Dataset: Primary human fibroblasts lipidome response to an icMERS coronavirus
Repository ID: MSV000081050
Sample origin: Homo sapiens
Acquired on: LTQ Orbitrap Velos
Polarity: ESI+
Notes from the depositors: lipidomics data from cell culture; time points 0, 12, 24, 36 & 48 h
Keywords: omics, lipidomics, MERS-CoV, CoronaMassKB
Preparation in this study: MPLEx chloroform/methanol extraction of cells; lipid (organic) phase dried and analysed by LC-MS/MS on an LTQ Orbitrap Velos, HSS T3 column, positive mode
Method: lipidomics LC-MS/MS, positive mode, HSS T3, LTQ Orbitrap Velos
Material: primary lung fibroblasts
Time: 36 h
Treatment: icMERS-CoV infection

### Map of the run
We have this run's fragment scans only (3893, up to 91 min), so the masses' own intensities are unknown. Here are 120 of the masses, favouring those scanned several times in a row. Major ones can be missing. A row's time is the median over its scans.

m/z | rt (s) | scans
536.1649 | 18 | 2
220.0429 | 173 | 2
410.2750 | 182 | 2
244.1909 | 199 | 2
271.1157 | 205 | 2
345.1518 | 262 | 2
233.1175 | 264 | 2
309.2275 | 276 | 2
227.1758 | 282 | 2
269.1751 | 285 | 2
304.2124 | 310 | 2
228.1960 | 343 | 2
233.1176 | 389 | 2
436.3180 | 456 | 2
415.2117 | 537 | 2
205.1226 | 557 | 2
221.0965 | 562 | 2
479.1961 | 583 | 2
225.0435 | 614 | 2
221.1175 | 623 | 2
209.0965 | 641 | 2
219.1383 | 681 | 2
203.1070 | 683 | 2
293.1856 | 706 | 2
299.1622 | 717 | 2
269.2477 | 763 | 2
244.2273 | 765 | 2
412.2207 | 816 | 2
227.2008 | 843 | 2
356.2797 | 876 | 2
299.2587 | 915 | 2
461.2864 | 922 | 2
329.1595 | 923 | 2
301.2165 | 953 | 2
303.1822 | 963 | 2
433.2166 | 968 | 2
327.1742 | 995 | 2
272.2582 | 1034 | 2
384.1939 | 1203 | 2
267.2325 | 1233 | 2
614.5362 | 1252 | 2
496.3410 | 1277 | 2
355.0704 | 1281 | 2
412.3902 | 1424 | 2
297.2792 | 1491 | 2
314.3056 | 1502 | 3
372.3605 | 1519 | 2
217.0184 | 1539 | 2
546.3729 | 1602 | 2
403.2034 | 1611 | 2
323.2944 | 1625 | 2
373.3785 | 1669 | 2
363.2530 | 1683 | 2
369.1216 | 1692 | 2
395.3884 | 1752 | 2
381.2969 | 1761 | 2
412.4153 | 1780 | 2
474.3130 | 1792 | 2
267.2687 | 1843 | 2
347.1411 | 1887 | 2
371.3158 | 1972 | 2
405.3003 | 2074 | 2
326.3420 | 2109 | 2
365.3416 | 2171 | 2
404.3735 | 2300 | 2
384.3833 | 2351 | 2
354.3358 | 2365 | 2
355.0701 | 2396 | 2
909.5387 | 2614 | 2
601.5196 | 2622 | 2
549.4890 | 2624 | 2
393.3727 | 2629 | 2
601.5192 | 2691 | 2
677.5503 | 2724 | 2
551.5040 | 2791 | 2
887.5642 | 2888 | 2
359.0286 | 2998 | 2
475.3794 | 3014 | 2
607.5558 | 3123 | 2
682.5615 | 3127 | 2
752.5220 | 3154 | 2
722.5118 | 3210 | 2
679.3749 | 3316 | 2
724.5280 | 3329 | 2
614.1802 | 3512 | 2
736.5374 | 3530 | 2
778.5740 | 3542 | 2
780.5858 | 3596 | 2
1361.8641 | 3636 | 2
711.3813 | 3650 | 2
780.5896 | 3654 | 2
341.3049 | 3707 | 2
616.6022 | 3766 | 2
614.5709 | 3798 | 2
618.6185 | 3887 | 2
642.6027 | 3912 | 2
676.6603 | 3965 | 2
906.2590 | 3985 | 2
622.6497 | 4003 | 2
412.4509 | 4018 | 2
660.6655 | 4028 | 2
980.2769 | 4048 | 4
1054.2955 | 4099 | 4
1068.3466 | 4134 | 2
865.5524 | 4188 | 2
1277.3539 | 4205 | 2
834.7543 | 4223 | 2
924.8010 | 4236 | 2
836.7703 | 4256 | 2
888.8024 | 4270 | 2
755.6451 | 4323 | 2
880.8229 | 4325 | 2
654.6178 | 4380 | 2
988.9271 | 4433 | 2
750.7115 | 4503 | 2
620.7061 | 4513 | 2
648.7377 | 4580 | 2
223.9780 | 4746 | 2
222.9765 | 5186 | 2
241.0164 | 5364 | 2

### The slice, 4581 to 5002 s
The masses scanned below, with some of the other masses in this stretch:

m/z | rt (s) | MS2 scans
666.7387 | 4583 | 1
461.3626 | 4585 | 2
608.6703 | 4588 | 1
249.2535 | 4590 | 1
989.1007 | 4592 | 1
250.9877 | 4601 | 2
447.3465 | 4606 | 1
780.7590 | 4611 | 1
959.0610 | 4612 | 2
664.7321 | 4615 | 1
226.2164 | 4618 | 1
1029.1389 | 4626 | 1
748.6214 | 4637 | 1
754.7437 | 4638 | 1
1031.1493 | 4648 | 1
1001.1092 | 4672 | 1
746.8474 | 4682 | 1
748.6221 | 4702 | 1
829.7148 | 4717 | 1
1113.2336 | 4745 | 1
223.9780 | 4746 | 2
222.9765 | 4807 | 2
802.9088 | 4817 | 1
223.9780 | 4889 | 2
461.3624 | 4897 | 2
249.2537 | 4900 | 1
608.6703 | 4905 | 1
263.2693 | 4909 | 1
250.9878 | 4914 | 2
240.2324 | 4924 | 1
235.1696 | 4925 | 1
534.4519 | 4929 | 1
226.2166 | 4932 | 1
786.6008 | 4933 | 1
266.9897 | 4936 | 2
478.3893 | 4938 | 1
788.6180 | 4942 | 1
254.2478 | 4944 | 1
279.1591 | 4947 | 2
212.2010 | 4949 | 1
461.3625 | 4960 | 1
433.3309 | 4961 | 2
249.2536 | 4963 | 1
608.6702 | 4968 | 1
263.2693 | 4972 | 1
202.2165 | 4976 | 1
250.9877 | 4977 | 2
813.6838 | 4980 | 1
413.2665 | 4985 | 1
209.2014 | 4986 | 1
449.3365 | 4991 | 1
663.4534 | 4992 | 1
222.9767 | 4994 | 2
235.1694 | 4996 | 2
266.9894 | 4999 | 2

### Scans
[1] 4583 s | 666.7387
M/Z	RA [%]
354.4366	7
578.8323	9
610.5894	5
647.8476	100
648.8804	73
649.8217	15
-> Likely inorganic or metal-containing ion.

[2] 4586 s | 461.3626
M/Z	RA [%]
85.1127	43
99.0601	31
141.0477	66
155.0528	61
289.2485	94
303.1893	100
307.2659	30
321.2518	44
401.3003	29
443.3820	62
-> Ion formula probably C29H49O4+. This scan alone may not settle the call. Some main peaks are unassigned, so the spectrum may be mixed.

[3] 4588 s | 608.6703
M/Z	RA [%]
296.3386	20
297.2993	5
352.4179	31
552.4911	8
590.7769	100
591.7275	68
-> Likely inorganic or metal-containing ion.

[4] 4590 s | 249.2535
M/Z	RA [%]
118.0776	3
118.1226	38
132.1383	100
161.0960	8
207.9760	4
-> Small ions: 132.1383 C7H18NO+, 118.1226 C6H16NO+.

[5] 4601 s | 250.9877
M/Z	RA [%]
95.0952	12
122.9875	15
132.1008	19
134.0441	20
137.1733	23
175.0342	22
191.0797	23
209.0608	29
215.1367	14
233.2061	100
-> Likely inorganic or metal-containing ion. This scan alone may not settle the call.

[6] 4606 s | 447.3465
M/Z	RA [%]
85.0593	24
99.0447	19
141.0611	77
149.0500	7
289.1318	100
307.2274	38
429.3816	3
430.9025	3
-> Ion formula probably C28H47O4+. Another ion of the same compound would help confirm this. Some main peaks are unassigned, so the spectrum may be mixed.

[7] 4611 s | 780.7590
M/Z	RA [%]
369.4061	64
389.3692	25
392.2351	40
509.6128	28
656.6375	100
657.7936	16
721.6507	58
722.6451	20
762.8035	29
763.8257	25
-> Ion formula probably C53H98NO2+.

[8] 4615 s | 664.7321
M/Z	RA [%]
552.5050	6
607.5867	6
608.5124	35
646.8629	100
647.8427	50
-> Likely inorganic or metal-containing ion.

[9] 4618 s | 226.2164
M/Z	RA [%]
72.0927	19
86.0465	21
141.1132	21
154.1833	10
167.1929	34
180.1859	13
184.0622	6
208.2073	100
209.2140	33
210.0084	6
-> Ion formula probably C14H28NO+.

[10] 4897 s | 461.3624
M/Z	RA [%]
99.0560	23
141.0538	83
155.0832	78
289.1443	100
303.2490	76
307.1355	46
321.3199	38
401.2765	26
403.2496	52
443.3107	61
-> Ion formula probably C29H49O4+. This scan alone may not settle the call. Some main peaks are unassigned, so the spectrum may be mixed.

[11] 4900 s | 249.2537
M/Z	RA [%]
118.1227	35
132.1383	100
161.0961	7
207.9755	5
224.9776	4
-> Small ions: 132.1383 C7H18NO+, 118.1227 C6H16NO+.

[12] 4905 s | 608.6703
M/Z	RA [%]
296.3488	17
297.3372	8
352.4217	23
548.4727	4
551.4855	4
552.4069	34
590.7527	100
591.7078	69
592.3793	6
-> Likely inorganic or metal-containing ion.

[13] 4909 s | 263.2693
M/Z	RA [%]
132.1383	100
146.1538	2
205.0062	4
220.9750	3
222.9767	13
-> Ion formula probably C14H35N2O2+.
Peak formulas, by exact mass: 132.1383 = C7H18NO+ (C7H17NO lost)

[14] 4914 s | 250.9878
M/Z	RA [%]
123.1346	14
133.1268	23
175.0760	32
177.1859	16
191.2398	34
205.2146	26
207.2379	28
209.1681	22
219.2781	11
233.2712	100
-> Likely inorganic or metal-containing ion. This scan alone may not settle the call.

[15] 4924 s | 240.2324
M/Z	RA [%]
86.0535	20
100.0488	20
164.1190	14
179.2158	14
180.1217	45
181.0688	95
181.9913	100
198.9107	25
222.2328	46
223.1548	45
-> No annotation.

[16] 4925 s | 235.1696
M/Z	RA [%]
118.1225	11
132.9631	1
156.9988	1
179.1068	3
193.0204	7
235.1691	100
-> Neutral losses: C4H8 to 179.1068.

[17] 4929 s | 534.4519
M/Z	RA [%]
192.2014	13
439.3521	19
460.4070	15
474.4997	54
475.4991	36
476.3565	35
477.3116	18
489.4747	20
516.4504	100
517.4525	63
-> Ion formula probably C33H60NO4+. This scan alone may not settle the call.

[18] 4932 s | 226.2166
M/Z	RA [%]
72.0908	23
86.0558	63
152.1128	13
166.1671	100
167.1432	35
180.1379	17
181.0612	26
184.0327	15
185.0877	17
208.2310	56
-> Ion formula probably C14H28NO+. Some main peaks are unassigned, so the spectrum may be mixed.

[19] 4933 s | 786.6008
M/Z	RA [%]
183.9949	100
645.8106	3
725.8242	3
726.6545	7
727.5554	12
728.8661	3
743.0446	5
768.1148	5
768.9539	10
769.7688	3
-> Ion formula probably C44H85NO8P+. Likely class: Glycerophospholipids.

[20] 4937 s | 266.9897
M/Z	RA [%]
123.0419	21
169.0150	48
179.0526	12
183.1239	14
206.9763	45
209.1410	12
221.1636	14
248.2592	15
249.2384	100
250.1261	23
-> Likely inorganic or metal-containing ion. This scan alone may not settle the call.

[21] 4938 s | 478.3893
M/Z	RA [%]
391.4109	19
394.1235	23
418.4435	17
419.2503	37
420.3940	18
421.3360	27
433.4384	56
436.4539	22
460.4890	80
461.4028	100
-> Ion formula probably C29H52NO4+. Some main peaks are unassigned, so the spectrum may be mixed.

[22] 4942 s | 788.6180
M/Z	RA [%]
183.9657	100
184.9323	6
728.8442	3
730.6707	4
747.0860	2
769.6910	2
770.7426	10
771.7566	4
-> Ion formula probably C44H87NO8P+. This scan alone may not settle the call.

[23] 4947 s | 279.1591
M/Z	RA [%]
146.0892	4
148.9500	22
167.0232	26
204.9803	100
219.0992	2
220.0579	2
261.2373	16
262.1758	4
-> The ion is C16H23O4+. This scan alone may not settle the call. Some main peaks are unassigned, so the spectrum may be mixed.

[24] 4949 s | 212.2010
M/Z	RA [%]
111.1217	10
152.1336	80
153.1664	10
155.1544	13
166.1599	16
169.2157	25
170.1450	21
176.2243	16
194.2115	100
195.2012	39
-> Ion formula probably C13H26NO+. This scan alone may not settle the call. Some main peaks are unassigned, so the spectrum may be mixed.

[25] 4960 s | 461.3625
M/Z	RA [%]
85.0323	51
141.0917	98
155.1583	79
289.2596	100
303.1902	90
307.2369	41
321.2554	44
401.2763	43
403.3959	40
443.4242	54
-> The ion is C29H49O4+. This scan alone may not settle the call. Some main peaks are unassigned, so the spectrum may be mixed.

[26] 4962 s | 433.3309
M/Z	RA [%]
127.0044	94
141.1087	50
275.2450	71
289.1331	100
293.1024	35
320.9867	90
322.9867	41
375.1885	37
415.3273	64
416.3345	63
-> Ion formula probably C27H45O4+. This scan alone may not settle the call. Some main peaks are unassigned, so the spectrum may be mixed.

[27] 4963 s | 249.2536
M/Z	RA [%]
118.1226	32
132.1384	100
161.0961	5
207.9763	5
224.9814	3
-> Small ions: 132.1384 C7H18NO+, 118.1226 C6H16NO+.

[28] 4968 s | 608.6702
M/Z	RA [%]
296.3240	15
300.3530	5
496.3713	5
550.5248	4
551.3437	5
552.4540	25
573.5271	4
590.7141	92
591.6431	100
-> Ion formula probably C41H86NO+. This scan alone may not settle the call.

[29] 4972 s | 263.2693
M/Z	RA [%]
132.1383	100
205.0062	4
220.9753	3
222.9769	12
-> Ion formula probably C14H35N2O2+.
Peak formulas, by exact mass: 132.1383 = C7H18NO+ (C7H17NO lost)

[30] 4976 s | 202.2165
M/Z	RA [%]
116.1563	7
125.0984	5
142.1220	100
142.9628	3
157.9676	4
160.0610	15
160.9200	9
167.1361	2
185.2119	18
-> Ion formula probably C12H28NO+. Some main peaks are unassigned, so the spectrum may be mixed.

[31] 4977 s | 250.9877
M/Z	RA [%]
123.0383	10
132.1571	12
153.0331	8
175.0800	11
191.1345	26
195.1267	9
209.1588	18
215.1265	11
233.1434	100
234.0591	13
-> Likely inorganic or metal-containing ion. This scan alone may not settle the call.

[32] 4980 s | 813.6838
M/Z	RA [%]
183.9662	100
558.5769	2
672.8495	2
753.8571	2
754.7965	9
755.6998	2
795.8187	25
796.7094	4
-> Ion formula probably C47H94N2O6P+. This scan alone may not settle the call.

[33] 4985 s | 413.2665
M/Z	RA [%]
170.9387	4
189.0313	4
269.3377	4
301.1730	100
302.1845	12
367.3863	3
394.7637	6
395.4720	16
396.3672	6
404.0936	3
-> Ion formula probably C24H38NaO4+. This scan alone may not settle the call.

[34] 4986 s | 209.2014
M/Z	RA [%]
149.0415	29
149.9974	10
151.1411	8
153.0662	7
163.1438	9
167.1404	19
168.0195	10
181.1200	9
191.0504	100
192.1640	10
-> The ion is C13H25N2+. This scan alone may not settle the call. Some main peaks are unassigned, so the spectrum may be mixed.

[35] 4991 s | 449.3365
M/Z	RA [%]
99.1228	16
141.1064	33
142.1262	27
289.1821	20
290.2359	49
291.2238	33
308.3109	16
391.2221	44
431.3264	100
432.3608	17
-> Ion formula probably C26H45N2O4+. Some main peaks are unassigned, so the spectrum may be mixed.

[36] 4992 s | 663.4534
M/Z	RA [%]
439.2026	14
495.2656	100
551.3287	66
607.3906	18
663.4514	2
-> [M+H]+ of C42H63O4P, probably Tris(2,4-di-tert-butylphenyl)phosphate, CC(C)(C)c1ccc(OP(=O)(Oc2ccc(C(C)(C)C)cc2C(C)(C)C)Oc2ccc(C(C)(C)C)cc2C(C)(C)C)c(C(C)(C)C)c1. Likely class: Organic phosphoric acids and derivatives.
Possible structures for C42H63O4P [M+H]+ (probability): Tris(2,4-di-tert-butylphenyl)phosphate, CC(C)(C)c1ccc(OP(=O)(Oc2ccc(C(C)(C)C)cc2C(C)(C)C)Oc2ccc(C(C)(C)C)cc2C(C)(C)C)c(C(C)(C)C)c1, p=80%; tris(3,5-ditert-butylphenyl) phosphate, CC(C)(C)c1cc(OP(=O)(Oc2cc(C(C)(C)C)cc(C(C)(C)C)c2)Oc2cc(C(C)(C)C)cc(C(C)(C)C)c2)cc(C(C)(C)C)c1, p=4%; not listed, p=16%
Peak formulas, by exact mass: 439.2026 = C26H32O4P+; 495.2656 = C30H40O4P+ (C12H24 lost); 551.3287 = C34H48O4P+ (C8H16 lost); 607.3906 = C38H56O4P+ (C4H8 lost); 663.4514 = C42H64O4P+ precursor

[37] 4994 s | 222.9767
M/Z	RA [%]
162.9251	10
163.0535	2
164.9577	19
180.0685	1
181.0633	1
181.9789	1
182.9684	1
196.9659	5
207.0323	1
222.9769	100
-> Likely inorganic or metal-containing ion.

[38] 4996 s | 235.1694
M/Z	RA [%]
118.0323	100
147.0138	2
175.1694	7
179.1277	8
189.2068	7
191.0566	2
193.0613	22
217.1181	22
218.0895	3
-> Ion formula probably C15H23O2+. This scan alone may not settle the call. Some main peaks are unassigned, so the spectrum may be mixed.

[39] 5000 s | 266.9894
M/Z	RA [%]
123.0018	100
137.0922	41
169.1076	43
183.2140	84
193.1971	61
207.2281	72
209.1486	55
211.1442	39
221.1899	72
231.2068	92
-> Likely inorganic or metal-containing ion. This scan alone may not settle the call.

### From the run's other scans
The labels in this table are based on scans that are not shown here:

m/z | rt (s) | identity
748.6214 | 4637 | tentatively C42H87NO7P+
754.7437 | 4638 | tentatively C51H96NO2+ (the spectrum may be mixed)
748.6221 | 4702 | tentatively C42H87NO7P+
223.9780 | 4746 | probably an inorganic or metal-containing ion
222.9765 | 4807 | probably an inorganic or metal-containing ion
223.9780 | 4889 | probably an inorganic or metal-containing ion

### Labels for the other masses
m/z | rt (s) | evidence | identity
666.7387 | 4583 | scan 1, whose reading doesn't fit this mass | unassigned
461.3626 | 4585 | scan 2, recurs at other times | tentatively C29H49O4+ (the spectrum may be mixed) (perhaps background, or a peak's tail)
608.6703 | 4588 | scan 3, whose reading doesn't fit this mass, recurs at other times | unassigned (perhaps background, or a peak's tail)
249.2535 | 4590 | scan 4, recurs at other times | unassigned (perhaps background, or a peak's tail)
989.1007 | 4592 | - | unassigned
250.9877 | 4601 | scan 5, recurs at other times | probably an inorganic or metal-containing ion (perhaps background, or a peak's tail)
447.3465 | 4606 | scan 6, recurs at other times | tentatively C28H47O4+ (the spectrum may be mixed) (perhaps background, or a peak's tail)
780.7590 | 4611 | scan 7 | tentatively C53H98NO2+
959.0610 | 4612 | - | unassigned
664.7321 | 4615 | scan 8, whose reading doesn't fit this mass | unassigned
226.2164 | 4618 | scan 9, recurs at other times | tentatively C14H28NO+ (perhaps background, or a peak's tail)
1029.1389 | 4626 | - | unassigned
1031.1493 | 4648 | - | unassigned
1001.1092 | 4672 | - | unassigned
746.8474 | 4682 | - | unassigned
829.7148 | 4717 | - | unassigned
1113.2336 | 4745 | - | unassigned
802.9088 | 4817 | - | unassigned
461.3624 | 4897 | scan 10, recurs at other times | tentatively C29H49O4+ (the spectrum may be mixed) (perhaps background, or a peak's tail)
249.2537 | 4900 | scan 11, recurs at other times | unassigned (perhaps background, or a peak's tail)
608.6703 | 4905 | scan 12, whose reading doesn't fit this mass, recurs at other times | unassigned (perhaps background, or a peak's tail)
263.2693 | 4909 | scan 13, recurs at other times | tentatively C14H35N2O2+ (perhaps background, or a peak's tail)
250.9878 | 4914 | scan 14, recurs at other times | probably an inorganic or metal-containing ion (perhaps background, or a peak's tail)
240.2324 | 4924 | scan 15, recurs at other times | unassigned (perhaps background, or a peak's tail)
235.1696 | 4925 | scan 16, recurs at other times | unassigned (perhaps background, or a peak's tail)
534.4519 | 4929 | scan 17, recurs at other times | tentatively C33H60NO4+ (perhaps background, or a peak's tail)
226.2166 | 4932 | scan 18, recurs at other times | tentatively C14H28NO+ (the spectrum may be mixed) (perhaps background, or a peak's tail)
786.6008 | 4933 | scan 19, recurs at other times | tentatively C44H85NO8P+ (perhaps background, or a peak's tail)
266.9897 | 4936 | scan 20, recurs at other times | probably an inorganic or metal-containing ion (perhaps background, or a peak's tail)
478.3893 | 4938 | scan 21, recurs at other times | tentatively C29H52NO4+ (the spectrum may be mixed) (perhaps background, or a peak's tail)
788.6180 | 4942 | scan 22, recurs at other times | tentatively C44H87NO8P+ (perhaps background, or a peak's tail)
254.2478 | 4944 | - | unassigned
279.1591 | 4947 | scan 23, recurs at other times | probably C16H23O4+ (the spectrum may be mixed) (perhaps background, or a peak's tail)
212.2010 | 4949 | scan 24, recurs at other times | tentatively C13H26NO+ (the spectrum may be mixed) (perhaps background, or a peak's tail)
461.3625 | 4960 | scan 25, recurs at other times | probably C29H49O4+ (the spectrum may be mixed) (perhaps background, or a peak's tail)
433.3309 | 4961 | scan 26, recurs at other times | tentatively C27H45O4+ (the spectrum may be mixed) (perhaps background, or a peak's tail)
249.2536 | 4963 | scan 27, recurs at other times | unassigned (perhaps background, or a peak's tail)
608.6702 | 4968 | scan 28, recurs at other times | tentatively C41H86NO+ (perhaps background, or a peak's tail)
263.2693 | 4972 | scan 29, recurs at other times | tentatively C14H35N2O2+ (perhaps background, or a peak's tail)
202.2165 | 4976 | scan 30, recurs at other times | tentatively C12H28NO+ (the spectrum may be mixed) (perhaps background, or a peak's tail)
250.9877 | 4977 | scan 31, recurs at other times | probably an inorganic or metal-containing ion (perhaps background, or a peak's tail)
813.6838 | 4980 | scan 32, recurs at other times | tentatively C47H94N2O6P+ (perhaps background, or a peak's tail)
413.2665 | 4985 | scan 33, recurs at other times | tentatively C24H38NaO4+ (perhaps background, or a peak's tail)
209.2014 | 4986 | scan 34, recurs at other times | probably C13H25N2+ (the spectrum may be mixed) (perhaps background, or a peak's tail)
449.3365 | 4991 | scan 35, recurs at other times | tentatively C26H45N2O4+ (the spectrum may be mixed) (perhaps background, or a peak's tail)
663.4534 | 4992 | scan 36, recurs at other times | likely Tris(2,4-di-tert-butylphenyl)phosphate, C42H63O4P [M+H]+, usually a lab contaminant (perhaps background, or a peak's tail)
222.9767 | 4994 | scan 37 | probably an inorganic or metal-containing ion
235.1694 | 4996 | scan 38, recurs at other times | tentatively C15H23O2+ (the spectrum may be mixed) (perhaps background, or a peak's tail)
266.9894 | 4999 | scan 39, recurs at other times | probably an inorganic or metal-containing ion (perhaps background, or a peak's tail)